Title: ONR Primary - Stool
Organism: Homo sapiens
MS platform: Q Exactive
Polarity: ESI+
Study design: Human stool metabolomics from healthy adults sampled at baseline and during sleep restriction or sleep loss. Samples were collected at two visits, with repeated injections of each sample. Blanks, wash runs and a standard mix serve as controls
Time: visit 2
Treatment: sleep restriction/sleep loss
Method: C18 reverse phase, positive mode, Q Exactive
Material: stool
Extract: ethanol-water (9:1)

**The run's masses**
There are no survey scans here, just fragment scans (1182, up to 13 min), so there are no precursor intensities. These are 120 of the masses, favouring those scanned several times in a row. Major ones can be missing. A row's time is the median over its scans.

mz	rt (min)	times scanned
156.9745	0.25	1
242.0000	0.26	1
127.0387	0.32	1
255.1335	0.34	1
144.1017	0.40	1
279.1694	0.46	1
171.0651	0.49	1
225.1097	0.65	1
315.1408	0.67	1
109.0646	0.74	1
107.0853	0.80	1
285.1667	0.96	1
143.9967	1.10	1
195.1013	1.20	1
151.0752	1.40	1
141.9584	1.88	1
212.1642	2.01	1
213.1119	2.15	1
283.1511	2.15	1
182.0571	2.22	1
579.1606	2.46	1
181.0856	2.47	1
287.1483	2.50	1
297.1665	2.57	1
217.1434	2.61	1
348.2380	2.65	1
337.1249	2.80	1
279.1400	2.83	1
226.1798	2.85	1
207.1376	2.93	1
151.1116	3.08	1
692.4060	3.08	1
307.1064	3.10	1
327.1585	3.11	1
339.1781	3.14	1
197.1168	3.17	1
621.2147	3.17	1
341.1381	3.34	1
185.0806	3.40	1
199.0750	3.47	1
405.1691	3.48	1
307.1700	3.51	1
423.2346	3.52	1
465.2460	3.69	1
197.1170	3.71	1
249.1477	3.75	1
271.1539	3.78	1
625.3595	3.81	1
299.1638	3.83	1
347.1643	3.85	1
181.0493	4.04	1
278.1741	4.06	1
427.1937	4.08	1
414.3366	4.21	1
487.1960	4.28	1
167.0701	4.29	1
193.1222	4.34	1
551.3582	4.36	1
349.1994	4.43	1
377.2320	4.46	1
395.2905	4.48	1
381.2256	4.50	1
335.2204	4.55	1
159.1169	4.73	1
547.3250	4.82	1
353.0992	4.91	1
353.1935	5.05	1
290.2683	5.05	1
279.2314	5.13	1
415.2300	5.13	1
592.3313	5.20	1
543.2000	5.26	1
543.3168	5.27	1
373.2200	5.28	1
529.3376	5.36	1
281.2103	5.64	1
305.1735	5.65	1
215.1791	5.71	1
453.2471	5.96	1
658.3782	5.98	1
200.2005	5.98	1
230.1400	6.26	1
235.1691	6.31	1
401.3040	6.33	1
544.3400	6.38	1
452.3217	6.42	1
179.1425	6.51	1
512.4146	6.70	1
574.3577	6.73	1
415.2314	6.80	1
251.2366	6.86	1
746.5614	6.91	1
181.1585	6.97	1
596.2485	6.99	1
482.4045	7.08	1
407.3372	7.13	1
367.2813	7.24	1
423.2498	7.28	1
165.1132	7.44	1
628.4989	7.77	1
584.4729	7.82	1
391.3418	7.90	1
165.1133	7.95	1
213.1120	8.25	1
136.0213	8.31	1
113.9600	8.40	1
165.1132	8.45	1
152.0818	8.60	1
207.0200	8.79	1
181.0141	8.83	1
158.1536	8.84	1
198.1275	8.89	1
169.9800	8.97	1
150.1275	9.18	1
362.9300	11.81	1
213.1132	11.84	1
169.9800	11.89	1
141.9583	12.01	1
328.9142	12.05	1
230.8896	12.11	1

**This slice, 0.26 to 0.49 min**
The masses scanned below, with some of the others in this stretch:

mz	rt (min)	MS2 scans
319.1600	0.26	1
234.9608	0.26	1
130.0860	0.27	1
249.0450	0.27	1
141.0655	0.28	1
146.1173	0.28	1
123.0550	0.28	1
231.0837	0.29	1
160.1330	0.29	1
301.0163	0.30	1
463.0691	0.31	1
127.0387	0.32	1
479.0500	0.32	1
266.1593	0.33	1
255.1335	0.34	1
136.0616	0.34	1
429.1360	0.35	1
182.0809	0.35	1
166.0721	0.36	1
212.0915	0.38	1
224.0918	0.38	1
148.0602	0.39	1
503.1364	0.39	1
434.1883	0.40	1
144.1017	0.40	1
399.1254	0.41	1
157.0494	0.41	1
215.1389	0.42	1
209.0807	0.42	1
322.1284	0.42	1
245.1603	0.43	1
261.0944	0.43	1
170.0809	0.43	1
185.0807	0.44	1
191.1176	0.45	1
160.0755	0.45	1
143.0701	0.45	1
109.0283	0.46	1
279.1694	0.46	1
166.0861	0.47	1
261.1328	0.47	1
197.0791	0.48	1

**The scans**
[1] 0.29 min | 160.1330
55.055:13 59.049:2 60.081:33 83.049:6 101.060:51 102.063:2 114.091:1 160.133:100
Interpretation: Peaks explained: 101.060 C5H9O2+, 83.049 C5H7O+, 60.081 C3H10N+, 59.049 C3H7O+, 55.055 C4H7+. Composition C8H18NO2+; not identified further. Confidence 1.00.

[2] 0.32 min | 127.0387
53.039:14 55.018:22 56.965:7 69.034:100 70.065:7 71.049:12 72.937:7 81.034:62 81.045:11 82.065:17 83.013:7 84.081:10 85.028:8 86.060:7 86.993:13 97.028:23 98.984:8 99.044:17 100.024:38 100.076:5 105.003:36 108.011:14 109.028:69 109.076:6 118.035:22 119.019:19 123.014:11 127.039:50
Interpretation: Composition C6H7O3+; not identified further. Confidence 1.00.

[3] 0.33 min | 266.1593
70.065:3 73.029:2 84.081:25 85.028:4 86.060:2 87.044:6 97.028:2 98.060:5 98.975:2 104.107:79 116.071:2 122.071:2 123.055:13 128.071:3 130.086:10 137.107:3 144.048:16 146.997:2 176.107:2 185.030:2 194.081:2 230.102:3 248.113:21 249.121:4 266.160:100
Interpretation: C11H24NO6+; most likely C11H24NO6 as [M]+. No structure assigned. Confidence 0.93.
Ranked candidates for C11H24NO6 [M]+:
- C[N+](C)(C)CCOC1OC(CO)C(O)C(O)C1O: 40%
- other: 60%

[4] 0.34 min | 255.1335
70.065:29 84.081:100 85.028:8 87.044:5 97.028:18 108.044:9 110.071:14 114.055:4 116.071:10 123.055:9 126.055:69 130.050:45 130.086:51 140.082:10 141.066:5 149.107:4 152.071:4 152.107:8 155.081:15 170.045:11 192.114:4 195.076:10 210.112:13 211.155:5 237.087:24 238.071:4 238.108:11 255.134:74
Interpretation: Tentative composition C12H19N2O4+. Confidence 0.76. Class: Carboxylic acids and derivatives.
Ranked candidates for C12H18N2O4 [M+H]+:
- Pyridosine, Cc1cc(=O)c(O)cn1CCCCC(N)C(=O)O: 17%
- Furosine, NC(CCCCNCC(=O)c1ccco1)C(=O)O: 6%
- other: 77%

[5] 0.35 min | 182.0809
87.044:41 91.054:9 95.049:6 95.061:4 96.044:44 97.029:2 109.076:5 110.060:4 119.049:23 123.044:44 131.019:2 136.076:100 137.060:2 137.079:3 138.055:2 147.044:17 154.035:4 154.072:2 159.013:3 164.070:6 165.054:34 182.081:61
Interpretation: Formula C9H11NO3, ion [M+H]+. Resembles Tyrosine (Oc1ccc(CC(N)C(=O)O)cc1) but not peak for peak; possibly an isomer.

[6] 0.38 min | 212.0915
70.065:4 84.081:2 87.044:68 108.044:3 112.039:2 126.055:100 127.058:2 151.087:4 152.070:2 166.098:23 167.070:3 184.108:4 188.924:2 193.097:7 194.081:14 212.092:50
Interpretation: Peaks explained: 194.081 C10H12NO3+, 126.055 C6H8NO2+, 87.044 C4H7O2+. C10H14NO4+; most likely C10H13NO4 as [M+H]+. No structure assigned. Confidence 0.89.
Ranked candidates for C10H13NO4 [M+H]+:
- 4-(3-hydroxy-2-methyl-4-oxo-1-pyridinyl)butanoic acid, Cc1c(O)c(=O)ccn1CCCC(=O)O: 12%
- 4-[5-hydroxy-2-(hydroxymethyl)pyridin-1-ium-1-yl]butanoate, O=C([O-])CCC[n+]1cc(O)ccc1CO: 4%
- other: 84%

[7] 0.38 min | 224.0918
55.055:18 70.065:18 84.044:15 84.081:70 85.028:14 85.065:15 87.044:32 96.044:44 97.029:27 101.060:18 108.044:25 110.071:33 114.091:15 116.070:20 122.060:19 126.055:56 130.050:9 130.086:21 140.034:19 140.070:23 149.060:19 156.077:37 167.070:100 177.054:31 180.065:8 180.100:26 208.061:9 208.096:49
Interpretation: Losses from the precursor: C2H5NO2 to 149.060. Tentative composition C11H14NO4+. Confidence 0.66.

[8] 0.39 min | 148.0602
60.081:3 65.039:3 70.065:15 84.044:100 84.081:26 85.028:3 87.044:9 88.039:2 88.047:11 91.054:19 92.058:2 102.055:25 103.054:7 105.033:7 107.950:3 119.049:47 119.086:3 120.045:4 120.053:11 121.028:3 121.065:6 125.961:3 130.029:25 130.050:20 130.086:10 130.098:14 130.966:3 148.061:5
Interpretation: Losses from the precursor: H2O to 130.050, CH2O2 to 102.055, CH2O2 + H2O to 84.044. Composition C5H10NO4+; not identified further. A better scan would help confirm this.

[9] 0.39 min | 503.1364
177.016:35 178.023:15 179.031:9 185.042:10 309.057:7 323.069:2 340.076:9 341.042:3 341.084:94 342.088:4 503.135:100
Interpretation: C19H28NaO14+; most likely C19H28O14 as [M+Na]+. No structure assigned. Confidence 0.99.
Ranked candidates for C19H28O14 [M+Na]+:
- COc1cc(O)cc(OC2OC(CO)C(O)C(O)C2O)c1OC1OC(CO)C(O)C(O)C1O (in silico): 11%
- COc1c(OC2OC(CO)C(O)C(O)C2O)ccc(OC2OC(CO)C(O)C(O)C2O)c1O (in silico): 4%
- COc1cc(OC2OC(CO)C(O)C(O)C2O)cc(O)c1OC1OC(CO)C(O)C(O)C1O (in silico): 4%
- other: 81%

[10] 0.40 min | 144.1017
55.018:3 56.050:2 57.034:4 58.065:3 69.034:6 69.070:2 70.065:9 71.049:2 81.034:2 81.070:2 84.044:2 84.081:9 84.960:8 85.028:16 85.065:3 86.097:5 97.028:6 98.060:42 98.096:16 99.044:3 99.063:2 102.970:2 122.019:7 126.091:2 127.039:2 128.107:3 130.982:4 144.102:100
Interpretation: Assigned ions: 98.096 C6H12N+, 98.060 C5H8NO+, 85.028 C4H5O2+, 70.065 C4H8N+. Composition C7H14NO2+; not identified further. Confidence 0.98.

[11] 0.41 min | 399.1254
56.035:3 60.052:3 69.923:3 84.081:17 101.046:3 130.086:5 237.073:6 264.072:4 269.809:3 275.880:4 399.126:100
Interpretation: Losses from the precursor: C6H10O5 to 237.073. Small ions: 130.086 C6H12NO2+, 84.081 C5H10N+.

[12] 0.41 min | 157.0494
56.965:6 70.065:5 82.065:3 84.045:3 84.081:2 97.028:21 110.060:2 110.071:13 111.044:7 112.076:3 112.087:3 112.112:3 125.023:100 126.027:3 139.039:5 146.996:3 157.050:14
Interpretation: C7H9O4+; most likely C7H8O4 as [M+H]+. No structure assigned. Confidence 0.96.

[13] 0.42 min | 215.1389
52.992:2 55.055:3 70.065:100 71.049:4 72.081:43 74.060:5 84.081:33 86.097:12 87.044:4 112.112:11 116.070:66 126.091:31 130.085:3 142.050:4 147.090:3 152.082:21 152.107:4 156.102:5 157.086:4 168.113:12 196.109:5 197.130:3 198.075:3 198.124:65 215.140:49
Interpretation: Assigned ions: 116.070 C5H10NO2+, 70.065 C4H8N+. C10H19N2O3+; most likely C10H18N2O3 as [M+H]+. No structure assigned. Confidence 0.94.

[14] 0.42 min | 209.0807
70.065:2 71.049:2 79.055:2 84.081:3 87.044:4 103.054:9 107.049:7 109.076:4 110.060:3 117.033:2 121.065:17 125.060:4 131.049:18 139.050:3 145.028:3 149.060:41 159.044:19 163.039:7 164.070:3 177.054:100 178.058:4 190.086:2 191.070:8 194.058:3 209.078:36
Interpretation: Composition C11H13O4+; not identified further. Confidence 1.00.

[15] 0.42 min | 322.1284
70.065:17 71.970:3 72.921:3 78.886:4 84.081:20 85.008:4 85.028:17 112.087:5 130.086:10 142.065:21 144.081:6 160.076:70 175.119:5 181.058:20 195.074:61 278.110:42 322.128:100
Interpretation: Losses from the precursor: C6H10O5 to 160.076, C6H12O6 to 142.065. C16H20NO6+; most likely C16H19NO6 as [M+H]+. No structure assigned. A better scan would help confirm this. Confidence 0.84.

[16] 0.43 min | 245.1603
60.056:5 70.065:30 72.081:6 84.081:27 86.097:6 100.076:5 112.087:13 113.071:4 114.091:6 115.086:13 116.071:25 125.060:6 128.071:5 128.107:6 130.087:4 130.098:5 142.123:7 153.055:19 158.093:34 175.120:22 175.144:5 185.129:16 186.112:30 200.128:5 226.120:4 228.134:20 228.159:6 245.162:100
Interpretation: Peaks explained: 186.112 C9H16NO3+, 175.120 C6H15N4O2+, 158.093 C6H12N3O2+, 116.071 C5H10NO2+, 84.081 C5H10N+, 70.065 C4H8N+. C10H21N4O3+; most likely C10H20N4O3 as [M+H]+. No structure assigned. Confidence 0.93. Class: Carboxylic acids and derivatives.

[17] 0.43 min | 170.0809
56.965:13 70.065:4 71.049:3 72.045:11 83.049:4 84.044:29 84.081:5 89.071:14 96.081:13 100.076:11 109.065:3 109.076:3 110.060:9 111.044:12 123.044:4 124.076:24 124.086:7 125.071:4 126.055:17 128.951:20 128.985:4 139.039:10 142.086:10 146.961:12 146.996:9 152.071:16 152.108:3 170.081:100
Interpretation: Fragment formulas: 152.071 C8H10NO2+, 126.055 C6H8NO2+, 124.076 C7H10NO+, 111.044 C6H7O2+, 96.081 C6H10N+, 84.044 C4H6NO+. Composition C8H12NO3+; not identified further. Confidence 0.95.

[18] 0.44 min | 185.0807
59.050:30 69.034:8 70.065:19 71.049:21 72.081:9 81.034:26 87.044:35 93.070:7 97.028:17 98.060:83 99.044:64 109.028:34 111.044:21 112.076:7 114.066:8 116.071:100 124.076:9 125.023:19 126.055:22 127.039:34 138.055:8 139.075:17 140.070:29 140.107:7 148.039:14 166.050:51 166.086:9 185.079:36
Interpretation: Losses from the precursor: CH2O2 to 139.075. Small ions: 127.039 C6H7O3+, 116.071 C5H10NO2+, 109.028 C6H5O2+, 99.044 C5H7O2+, 87.044 C4H7O2+.

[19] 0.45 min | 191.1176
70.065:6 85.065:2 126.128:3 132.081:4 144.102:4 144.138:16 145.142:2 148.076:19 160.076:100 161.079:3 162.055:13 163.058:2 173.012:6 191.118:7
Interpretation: Losses from the precursor: CH5N to 160.076. Fragment formulas: 160.076 C10H10NO+, 148.076 C9H10NO+. Likely N-Methylserotonin, CNCCc1c[nH]c2ccc(O)cc12 (C11H14N2O, [M+H]+). Confidence 0.75.
Ranked candidates for C11H14N2O [M+H]+:
- N-Methylserotonin, CNCCc1c[nH]c2ccc(O)cc12: 75%
- other: 25%

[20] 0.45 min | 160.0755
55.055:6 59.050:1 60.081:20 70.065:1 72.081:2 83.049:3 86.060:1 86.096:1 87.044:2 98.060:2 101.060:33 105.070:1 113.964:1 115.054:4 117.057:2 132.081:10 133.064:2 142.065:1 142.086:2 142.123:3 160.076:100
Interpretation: Losses from the precursor: CO to 132.081, CH3NO to 115.054. Peaks explained: 132.081 C9H10N+, 115.054 C9H7+, 55.055 C4H7+. Composition C10H10NO+; not identified further. Possibly formed in the source.

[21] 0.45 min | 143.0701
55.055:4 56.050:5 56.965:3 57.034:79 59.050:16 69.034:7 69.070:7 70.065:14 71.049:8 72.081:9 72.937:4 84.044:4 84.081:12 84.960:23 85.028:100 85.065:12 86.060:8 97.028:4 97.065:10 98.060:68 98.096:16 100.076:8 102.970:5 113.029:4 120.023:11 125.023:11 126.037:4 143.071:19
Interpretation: Small ions: 98.060 C5H8NO+, 85.028 C4H5O2+, 70.065 C4H8N+, 59.050 C3H7O+, 57.034 C3H5O+.

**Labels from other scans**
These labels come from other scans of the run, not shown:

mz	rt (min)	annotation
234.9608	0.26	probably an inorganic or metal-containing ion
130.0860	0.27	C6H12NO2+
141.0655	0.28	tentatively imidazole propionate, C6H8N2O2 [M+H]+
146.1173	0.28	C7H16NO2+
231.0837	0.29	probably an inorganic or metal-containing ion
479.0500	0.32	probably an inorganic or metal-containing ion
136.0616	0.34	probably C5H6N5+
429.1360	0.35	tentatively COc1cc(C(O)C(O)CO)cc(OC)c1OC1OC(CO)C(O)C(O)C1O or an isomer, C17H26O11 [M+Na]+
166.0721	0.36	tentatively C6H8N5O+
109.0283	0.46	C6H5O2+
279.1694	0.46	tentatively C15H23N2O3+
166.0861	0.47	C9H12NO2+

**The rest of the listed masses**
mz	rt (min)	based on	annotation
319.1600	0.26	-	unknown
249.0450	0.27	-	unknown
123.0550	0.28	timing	probably [M+H-H2O]+ of the molecule that gives 141.0655 (tentatively imidazole propionate)
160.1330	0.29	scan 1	C8H18NO2+
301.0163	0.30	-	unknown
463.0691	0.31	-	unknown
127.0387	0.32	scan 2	C6H7O3+
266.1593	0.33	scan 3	probably C11H24NO6 [M]+
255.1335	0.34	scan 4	tentatively C12H19N2O4+
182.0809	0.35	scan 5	tentatively Tyrosine or an isomer, C9H11NO3 [M+H]+
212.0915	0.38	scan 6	probably C10H13NO4 [M+H]+
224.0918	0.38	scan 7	tentatively C11H14NO4+
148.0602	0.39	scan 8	probably C5H10NO4+
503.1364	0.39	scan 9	probably C19H28O14 [M+Na]+
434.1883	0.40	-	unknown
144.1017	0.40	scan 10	C7H14NO2+
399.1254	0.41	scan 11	unknown
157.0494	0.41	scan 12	probably C7H8O4 [M+H]+
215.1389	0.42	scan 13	probably C10H18N2O3 [M+H]+
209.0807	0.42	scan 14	C11H13O4+
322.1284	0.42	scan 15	probably C16H19NO6 [M+H]+
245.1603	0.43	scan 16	probably C10H20N4O3 [M+H]+
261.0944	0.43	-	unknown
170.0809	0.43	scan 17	C8H12NO3+
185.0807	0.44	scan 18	unknown
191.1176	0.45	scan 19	likely N-Methylserotonin, C11H14N2O [M+H]+
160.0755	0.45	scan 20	probably C10H10NO+
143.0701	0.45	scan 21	unknown
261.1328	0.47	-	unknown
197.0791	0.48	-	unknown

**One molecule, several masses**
- At 0.28 min, 2 masses probably come from one molecule, tentatively imidazole propionate (C6H8N2O2): 141.0655 [M+H]+ and 123.0550 [M+H-H2O]+.